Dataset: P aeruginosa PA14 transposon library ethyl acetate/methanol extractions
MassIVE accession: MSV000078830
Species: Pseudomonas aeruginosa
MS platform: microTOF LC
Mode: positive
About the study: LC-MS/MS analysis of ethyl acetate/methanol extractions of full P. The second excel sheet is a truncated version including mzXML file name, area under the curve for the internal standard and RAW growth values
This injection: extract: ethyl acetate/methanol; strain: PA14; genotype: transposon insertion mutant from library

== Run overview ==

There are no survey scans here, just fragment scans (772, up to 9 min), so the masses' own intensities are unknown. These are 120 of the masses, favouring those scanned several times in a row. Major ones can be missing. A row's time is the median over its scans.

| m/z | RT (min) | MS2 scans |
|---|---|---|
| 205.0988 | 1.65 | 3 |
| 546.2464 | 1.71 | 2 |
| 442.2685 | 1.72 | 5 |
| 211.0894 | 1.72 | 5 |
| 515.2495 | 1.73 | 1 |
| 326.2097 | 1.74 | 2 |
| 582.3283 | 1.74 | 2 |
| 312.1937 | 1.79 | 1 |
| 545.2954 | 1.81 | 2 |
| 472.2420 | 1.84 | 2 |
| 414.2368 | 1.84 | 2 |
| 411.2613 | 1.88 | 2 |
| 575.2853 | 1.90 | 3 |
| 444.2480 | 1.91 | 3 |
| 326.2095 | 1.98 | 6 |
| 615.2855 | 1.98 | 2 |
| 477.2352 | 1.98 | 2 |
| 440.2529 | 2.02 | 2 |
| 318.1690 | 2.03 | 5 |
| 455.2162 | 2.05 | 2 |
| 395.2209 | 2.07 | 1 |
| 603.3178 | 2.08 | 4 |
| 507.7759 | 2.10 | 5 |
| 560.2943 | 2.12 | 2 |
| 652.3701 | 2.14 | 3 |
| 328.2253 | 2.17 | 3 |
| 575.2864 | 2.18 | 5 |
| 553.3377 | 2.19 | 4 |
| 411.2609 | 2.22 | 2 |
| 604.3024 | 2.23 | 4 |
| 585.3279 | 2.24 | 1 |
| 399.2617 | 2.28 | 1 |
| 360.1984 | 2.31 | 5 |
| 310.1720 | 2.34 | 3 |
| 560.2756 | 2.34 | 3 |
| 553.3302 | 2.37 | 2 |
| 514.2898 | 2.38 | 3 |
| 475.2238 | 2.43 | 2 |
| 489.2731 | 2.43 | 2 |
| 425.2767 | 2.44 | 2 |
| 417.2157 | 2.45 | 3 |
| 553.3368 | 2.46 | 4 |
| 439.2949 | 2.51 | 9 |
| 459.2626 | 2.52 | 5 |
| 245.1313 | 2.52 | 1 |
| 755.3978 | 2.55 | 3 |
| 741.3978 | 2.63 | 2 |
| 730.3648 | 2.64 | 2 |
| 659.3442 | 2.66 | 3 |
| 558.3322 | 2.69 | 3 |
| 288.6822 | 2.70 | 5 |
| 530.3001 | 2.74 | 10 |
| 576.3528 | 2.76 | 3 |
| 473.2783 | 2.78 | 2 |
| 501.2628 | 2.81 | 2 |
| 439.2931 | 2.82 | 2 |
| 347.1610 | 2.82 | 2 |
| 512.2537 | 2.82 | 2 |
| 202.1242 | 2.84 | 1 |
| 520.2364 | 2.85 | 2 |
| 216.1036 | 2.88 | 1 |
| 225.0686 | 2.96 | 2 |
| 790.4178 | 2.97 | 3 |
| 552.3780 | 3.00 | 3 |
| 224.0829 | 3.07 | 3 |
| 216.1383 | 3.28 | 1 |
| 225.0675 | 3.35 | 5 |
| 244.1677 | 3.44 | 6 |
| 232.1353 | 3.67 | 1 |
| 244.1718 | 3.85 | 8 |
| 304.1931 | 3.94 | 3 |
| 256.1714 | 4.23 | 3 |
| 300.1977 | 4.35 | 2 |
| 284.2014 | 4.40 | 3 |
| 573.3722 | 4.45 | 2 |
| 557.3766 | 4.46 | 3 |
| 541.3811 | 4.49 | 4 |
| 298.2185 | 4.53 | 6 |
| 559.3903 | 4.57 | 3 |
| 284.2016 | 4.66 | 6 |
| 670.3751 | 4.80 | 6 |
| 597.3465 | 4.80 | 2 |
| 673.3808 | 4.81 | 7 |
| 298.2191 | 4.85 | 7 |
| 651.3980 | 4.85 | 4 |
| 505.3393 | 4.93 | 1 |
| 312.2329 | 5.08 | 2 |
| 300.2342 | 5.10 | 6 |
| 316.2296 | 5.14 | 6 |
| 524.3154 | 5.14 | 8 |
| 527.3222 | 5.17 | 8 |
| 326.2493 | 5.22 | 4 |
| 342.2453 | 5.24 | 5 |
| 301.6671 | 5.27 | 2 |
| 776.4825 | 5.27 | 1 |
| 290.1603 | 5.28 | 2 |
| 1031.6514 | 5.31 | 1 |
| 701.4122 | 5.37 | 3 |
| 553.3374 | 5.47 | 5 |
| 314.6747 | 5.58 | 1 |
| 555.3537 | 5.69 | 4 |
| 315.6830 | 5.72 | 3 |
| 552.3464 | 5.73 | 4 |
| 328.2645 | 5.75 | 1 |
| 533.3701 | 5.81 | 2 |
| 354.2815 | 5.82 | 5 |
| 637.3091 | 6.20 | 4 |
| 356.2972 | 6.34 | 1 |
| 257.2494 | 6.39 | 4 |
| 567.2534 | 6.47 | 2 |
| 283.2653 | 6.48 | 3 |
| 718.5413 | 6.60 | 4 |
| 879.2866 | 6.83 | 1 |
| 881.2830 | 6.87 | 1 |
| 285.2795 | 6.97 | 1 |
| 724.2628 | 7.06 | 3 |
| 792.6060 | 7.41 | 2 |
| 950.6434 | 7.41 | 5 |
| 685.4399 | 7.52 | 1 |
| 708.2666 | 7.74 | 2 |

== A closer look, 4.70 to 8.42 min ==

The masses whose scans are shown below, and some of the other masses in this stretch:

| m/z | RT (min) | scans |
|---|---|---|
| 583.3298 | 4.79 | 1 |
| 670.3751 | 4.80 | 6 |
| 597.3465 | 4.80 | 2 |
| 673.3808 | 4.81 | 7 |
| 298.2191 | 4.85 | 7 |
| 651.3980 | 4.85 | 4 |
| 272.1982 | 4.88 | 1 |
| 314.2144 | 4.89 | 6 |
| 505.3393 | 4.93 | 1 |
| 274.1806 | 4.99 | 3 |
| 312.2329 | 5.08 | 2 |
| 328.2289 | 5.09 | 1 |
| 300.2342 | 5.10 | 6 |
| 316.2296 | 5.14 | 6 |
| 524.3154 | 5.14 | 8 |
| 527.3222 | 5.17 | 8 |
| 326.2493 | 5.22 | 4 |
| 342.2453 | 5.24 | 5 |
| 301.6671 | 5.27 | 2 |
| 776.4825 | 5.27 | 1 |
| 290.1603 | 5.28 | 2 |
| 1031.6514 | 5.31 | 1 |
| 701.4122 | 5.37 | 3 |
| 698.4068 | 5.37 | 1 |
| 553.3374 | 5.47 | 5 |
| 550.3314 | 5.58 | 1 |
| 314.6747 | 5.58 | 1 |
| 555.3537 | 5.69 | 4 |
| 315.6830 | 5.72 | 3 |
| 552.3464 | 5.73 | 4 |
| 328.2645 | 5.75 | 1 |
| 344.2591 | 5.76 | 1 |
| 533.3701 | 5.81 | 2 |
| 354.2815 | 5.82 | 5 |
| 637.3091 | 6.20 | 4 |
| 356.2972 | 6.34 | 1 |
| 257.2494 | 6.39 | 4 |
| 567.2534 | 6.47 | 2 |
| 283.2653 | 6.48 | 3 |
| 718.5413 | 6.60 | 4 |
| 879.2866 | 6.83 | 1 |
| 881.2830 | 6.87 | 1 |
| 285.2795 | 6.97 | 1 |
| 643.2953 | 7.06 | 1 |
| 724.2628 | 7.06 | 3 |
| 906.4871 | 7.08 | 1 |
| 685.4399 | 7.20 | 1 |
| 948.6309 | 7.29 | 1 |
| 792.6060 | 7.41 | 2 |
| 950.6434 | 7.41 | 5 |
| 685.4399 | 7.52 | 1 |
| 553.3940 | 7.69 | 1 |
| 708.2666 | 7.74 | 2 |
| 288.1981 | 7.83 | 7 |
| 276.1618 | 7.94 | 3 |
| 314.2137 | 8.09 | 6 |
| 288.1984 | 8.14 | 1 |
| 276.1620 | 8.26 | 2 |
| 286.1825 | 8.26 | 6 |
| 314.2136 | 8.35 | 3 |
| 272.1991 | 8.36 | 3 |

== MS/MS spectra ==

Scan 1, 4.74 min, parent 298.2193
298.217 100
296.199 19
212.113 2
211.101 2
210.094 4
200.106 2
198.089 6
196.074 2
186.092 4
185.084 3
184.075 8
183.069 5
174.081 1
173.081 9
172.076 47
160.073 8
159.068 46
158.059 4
Tentatively CCCCCCCCC=CCc1cc(=O)c2ccccc2[nH]1 or a related isomer (C20H27NO, [M+H]+). Confidence 0.51. Class: Quinolines and derivatives.
Fragment ions:
  158.059 C10H8NO+
  172.076 C11H10NO+
  184.075 C12H10NO+
  186.092 C12H12NO+
  198.089 C13H12NO+
  200.106 C13H14NO+ loss of C7H14
  298.217 C20H28NO+ precursor

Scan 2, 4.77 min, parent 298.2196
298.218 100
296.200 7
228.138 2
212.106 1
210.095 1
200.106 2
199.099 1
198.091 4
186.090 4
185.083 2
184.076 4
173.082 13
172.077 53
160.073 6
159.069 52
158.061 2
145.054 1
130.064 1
Tentatively CCCCCCCCC=CCc1cc(=O)c2ccccc2[nH]1 or a related isomer (C20H27NO, [M+H]+). Confidence 0.53. Class: Quinolines and derivatives.
Fragment ions:
  158.061 C10H8NO+
  172.077 C11H10NO+
  184.076 C12H10NO+
  186.090 C12H12NO+
  198.091 C13H12NO+
  298.218 C20H28NO+ precursor

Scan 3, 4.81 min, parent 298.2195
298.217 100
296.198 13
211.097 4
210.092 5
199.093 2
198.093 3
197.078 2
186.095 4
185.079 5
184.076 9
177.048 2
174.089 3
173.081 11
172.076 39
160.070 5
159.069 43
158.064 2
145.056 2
Tentatively CCCCCCCCC=CCc1cc(=O)c2ccccc2[nH]1 or a related isomer (C20H27NO, [M+H]+). Confidence 0.51. Class: Quinolines and derivatives.
Fragment ions:
  172.076 C11H10NO+
  184.076 C12H10NO+
  198.093 C13H12NO+
  298.217 C20H28NO+ precursor

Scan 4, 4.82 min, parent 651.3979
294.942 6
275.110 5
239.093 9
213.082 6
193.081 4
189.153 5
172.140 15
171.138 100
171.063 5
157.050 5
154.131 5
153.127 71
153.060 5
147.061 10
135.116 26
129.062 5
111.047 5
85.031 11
Tentatively Rha-Rha-C10-C10, CCCCCCCC(CC(=O)O)OC(=O)CC(CCCCCCC)OC1OC(C)C(O)C(O)C1OC1OC(C)C(O)C(O)C1O or a related isomer (C32H58O13, [M+H]+). Confidence 0.59.
Fragment ions:
  135.116 C10H15+
  153.127 C10H17O+
  157.050 C7H9O4+
  171.138 C10H19O2+
  239.093 C12H15O5+
  275.110 C12H19O7+

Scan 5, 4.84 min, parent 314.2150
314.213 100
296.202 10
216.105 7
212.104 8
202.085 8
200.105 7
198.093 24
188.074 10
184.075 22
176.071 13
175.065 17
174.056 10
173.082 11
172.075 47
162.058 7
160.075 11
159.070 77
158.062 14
C20H28NO2+; most likely C20H27NO2 as [M+H]+. No structure assigned. Confidence 0.76.
Fragment ions:
  172.075 C11H10NO+
  174.056 C10H8NO2+
  176.071 C10H10NO2+
  198.093 C13H12NO+
  200.105 C13H14NO+
  202.085 C12H12NO2+
  296.202 C20H26NO+ loss of H2O
  314.213 C20H28NO2+ precursor

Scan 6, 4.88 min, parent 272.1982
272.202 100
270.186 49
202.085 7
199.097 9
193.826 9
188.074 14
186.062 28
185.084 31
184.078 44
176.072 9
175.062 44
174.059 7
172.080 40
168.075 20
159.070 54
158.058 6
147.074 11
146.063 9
C18H26NO+; most likely C18H25NO as [M+H]+. No structure assigned.

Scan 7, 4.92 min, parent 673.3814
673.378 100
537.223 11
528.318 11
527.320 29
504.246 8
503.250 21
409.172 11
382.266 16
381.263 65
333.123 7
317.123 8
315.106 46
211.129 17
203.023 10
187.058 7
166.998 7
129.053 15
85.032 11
Comes out with scan 4, and together they fit one molecule, C32H58O13, as [M+H]+ there and [M+Na]+ here. Tentatively Rha-Rha-C10-C10, CCCCCCCC(CC(=O)O)OC(=O)CC(CCCCCCC)OC1OC(C)C(O)C(O)C1OC1OC(C)C(O)C(O)C1O or a related isomer (C32H58O13, [M+Na]+). Confidence 0.62. Class: Fatty Acyls.
Fragment ions:
  187.058 C6H12NaO5+
  211.129 C10H20NaO3+
  527.320 C26H48NaO9+
  673.378 C32H58NaO13+ precursor

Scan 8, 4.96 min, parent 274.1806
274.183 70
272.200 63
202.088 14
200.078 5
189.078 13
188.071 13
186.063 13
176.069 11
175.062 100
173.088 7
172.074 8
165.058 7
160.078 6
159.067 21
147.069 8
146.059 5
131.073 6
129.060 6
C17H24NO2+; most likely C17H23NO2 as [M+H]+. No structure assigned. Confidence 0.89.
Structure candidates for C17H23NO2 [M+H]+, most likely first:
  11% 1-hydroxy-2-octylquinolin-4-one, CCCCCCCCc1cc(=O)c2ccccc2n1O
  5% 3-hydroxy-2-octyl-1H-quinolin-4-one, CCCCCCCCc1nc2ccccc2c(O)c1O (in silico)
  84% something else
Fragment ions:
  146.059 C9H8NO+
  172.074 C11H10NO+
  176.069 C10H10NO2+ loss of C7H14
  188.071 C11H10NO2+ loss of C6H14
  202.088 C12H12NO2+ loss of C5H12
  274.183 C17H24NO2+ precursor

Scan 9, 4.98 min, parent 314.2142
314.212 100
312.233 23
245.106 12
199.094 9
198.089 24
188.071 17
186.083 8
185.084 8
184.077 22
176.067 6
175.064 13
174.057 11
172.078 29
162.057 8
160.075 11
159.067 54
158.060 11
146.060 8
Best ion formula, uncertain: C20H28NO2+. Confidence 0.74.
Structure candidates for C20H27NO2 [M+H]+, most likely first:
  7% 1-hydroxy-2-[(Z)-undec-4-enyl]quinolin-4-one, CCCCCCC=CCCCc1cc(=O)c2ccccc2n1O
  5% 1-methoxy-3-methyl-2-[(E)-non-2-enyl]quinolin-4-one, CCCCCCC=CCc1c(C)c(=O)c2ccccc2n1OC
  88% something else
Fragment ions:
  146.060 C9H8NO+
  158.060 C10H8NO+
  160.075 C10H10NO+
  162.057 C9H8NO2+
  184.077 C12H10NO+
  188.071 C11H10NO2+
  314.212 C20H28NO2+ precursor

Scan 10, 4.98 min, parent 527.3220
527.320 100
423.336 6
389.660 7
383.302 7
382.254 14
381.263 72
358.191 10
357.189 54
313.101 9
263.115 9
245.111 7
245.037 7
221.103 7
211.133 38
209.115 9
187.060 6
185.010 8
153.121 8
Tentatively Rha-C10-C10, CCCCCCCC(CC(=O)O)OC(=O)CC(CCCCCCC)OC1OC(C)C(O)C(O)C1O or a related isomer (C26H48O9, [M+Na]+). Confidence 0.69. Class: Fatty Acyls. This scan alone may not settle the call.
Fragment ions:
  221.103 C9H17O6+
  263.115 C11H19O7+
  423.336 C22H47O7+
  527.320 C26H48NaO9+ precursor

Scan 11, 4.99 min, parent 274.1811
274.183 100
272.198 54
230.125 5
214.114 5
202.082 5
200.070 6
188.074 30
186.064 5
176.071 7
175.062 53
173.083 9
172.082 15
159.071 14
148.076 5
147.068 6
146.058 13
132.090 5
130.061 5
C17H24NO2+; most likely C17H23NO2 as [M+H]+. No structure assigned.

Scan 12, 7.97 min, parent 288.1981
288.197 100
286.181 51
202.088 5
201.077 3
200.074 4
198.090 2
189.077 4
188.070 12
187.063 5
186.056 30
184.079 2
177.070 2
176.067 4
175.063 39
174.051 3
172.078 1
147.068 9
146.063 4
Reads as calcium adduct ion (CaC17H30N+). Confidence 0.56.

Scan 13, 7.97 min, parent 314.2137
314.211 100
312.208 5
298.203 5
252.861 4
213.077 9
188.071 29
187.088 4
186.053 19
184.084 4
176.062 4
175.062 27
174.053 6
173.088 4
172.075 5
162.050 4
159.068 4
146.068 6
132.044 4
Best ion formula, uncertain: C20H28NO2+. Confidence 0.55.
Structure candidates for C20H27NO2 [M+H]+, most likely first:
  21% 1-hydroxy-2-[(Z)-undec-4-enyl]quinolin-4-one, CCCCCCC=CCCCc1cc(=O)c2ccccc2n1O
  6% 1-methoxy-3-methyl-2-[(E)-non-2-enyl]quinolin-4-one, CCCCCCC=CCc1c(C)c(=O)c2ccccc2n1OC
  73% something else
Fragment ions:
  132.044 C8H6NO+
  172.075 C11H10NO+
  186.053 C11H8NO2+
  188.071 C11H10NO2+

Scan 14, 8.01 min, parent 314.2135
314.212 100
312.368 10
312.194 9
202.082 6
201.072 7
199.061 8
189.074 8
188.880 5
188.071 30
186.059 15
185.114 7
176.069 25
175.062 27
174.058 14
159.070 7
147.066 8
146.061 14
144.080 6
Likely metal adduct ion. Confidence 0.77.

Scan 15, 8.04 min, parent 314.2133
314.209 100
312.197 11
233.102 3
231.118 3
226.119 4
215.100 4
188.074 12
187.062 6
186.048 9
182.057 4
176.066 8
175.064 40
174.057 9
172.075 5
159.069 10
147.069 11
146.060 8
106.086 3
Reads as calcium adduct ion (CaC17H33NNa+). Confidence 0.69.

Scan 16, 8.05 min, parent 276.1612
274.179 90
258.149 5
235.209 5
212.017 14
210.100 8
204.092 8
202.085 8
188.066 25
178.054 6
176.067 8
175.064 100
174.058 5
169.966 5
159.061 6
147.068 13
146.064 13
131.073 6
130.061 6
Best ion formula, uncertain: C16H22NO3+. This scan alone may not settle the call.

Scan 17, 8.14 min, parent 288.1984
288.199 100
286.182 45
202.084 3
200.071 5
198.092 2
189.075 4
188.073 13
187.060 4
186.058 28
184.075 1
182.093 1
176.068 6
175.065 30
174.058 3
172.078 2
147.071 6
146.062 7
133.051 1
Reads as calcium adduct ion (CaC17H30N+). Confidence 0.56.

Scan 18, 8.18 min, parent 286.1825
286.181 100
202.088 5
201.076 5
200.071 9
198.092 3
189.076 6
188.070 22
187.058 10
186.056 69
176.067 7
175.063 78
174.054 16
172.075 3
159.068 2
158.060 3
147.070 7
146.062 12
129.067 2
Reads as calcium adduct ion (CaC15H29NNa+). Confidence 0.79.

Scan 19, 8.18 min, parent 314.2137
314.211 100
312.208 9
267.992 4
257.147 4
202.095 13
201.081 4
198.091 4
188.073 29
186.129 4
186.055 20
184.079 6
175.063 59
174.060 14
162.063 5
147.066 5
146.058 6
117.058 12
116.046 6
Best ion formula, uncertain: C20H28NO2+. Confidence 0.61.
Structure candidates for C20H27NO2 [M+H]+, most likely first:
  15% 1-hydroxy-2-[(Z)-undec-4-enyl]quinolin-4-one, CCCCCCC=CCCCc1cc(=O)c2ccccc2n1O
  85% something else
Fragment ions:
  146.058 C9H8NO+
  186.055 C11H8NO2+
  186.129 C13H16N+
  188.073 C11H10NO2+
  198.091 C13H12NO+

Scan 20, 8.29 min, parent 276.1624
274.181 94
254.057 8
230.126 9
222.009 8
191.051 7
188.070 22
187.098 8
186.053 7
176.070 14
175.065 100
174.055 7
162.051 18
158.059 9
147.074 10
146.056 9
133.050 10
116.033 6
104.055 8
C16H22NO3+; most likely C16H21NO3 as [M+H]+. No structure assigned. Some main peaks are unassigned, so the spectrum may be mixed.

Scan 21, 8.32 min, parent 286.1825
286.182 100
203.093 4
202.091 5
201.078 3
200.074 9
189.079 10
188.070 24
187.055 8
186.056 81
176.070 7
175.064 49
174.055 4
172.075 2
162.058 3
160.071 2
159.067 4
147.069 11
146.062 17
Reads as calcium adduct ion (CaC15H29NNa+). Confidence 0.79.

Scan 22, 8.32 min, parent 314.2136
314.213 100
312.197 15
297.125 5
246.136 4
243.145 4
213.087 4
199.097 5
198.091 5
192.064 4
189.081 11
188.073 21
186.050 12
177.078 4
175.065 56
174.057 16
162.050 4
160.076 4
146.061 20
Likely metal adduct ion. Confidence 0.77.

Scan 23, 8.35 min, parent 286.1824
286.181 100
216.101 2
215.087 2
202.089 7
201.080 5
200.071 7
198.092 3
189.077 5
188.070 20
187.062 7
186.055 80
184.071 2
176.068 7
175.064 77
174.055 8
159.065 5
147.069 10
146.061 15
Reads as calcium adduct ion (CaC15H29NNa+). Confidence 0.79.

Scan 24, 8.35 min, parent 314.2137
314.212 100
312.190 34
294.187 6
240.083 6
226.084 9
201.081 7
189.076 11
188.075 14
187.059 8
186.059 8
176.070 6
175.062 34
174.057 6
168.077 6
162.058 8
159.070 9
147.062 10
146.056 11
Best ion formula, uncertain: C20H28NO2+.

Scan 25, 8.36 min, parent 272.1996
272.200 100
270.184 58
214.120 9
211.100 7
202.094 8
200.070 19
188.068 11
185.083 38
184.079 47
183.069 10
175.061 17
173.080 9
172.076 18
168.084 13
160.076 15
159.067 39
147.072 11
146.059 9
[M+H]+ of C18H25NO; best candidate, uncertain: 2-Nonylquinolin-4(1h)-One, CCCCCCCCCc1cc(=O)c2ccccc2[nH]1.

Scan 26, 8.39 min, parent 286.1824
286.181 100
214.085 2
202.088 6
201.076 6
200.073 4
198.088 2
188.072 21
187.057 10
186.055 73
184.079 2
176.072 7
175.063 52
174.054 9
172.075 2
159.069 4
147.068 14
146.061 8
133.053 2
Reads as calcium adduct ion (CaC15H29NNa+). Confidence 0.79.

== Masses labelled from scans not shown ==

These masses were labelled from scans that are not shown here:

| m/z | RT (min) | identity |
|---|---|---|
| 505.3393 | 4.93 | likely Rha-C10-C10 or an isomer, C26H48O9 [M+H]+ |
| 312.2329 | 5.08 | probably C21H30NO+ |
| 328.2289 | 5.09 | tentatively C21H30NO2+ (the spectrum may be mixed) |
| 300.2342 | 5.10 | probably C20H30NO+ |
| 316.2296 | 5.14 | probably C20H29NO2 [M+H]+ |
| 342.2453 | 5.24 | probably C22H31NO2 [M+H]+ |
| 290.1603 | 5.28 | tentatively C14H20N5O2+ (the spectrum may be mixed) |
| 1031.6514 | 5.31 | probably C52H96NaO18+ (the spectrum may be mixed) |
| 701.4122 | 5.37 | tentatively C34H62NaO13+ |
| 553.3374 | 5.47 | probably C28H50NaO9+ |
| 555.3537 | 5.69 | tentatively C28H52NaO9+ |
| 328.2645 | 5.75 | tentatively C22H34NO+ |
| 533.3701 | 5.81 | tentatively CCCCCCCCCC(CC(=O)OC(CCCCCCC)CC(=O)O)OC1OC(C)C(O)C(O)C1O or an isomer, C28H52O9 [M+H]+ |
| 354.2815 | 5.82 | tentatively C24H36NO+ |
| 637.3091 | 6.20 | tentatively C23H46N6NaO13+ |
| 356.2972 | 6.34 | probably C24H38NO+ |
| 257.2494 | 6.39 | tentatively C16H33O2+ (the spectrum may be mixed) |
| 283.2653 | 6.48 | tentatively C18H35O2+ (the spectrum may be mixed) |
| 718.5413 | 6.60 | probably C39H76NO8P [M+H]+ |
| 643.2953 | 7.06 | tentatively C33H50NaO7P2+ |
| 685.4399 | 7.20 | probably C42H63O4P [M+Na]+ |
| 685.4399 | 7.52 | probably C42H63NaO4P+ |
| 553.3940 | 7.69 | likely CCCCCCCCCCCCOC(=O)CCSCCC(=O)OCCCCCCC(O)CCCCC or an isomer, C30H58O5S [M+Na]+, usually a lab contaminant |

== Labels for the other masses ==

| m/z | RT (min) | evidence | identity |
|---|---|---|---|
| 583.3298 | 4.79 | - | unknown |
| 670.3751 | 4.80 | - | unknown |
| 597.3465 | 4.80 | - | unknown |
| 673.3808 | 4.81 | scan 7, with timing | probably [M+Na]+ of the molecule that gives 651.3980 (tentatively Rha-Rha-C10-C10 or an isomer) |
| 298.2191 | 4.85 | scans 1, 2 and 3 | tentatively CCCCCCCCC=CCc1cc(=O)c2ccccc2[nH]1 or an isomer, C20H27NO [M+H]+ |
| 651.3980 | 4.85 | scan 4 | tentatively Rha-Rha-C10-C10 or an isomer, C32H58O13 [M+H]+ |
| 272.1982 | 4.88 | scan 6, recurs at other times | probably C18H25NO [M+H]+ (perhaps background, or a peak's tail) |
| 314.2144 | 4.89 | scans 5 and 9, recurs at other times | probably C20H27NO2 [M+H]+ (perhaps background, or a peak's tail) |
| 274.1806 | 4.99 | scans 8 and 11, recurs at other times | probably C17H23NO2 [M+H]+ (perhaps background, or a peak's tail) |
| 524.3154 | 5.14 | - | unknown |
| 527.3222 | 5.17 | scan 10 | tentatively Rha-C10-C10 or an isomer, C26H48O9 [M+Na]+ |
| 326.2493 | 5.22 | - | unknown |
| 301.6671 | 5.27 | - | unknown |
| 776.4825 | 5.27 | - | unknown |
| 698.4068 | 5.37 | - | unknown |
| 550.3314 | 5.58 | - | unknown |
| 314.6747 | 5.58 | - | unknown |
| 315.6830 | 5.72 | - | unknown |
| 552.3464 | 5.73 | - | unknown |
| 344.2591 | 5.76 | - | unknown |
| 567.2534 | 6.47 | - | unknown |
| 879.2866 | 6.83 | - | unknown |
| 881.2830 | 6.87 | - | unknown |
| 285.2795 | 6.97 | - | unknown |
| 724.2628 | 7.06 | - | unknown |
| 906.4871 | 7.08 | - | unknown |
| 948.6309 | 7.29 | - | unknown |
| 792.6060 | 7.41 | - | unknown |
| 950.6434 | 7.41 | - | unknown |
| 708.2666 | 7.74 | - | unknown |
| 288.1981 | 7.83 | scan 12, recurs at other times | probably a calcium adduct ion (perhaps background, or a peak's tail) |
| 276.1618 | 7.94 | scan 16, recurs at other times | tentatively C16H22NO3+ (perhaps background, or a peak's tail) |
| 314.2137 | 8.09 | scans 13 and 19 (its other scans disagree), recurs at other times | tentatively C20H28NO2+ (perhaps background, or a peak's tail) |
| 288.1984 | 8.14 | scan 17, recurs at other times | probably a calcium adduct ion (perhaps background, or a peak's tail) |
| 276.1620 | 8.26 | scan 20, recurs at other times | probably C16H21NO3 [M+H]+ (the spectrum may be mixed) (perhaps background, or a peak's tail) |
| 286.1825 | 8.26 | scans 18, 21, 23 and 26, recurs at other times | probably a calcium adduct ion (perhaps background, or a peak's tail) |
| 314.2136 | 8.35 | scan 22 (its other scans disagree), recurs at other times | probably a metal adduct ion (perhaps background, or a peak's tail) |
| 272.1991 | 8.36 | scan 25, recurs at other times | tentatively 2-Nonylquinolin-4(1h)-One, C18H25NO [M+H]+ (perhaps background, or a peak's tail) |

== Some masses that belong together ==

- At 4.85 min, 2 masses probably come from one molecule, tentatively Rha-Rha-C10-C10 or an isomer (C32H58O13): 651.3980 [M+H]+ and 673.3808 [M+Na]+.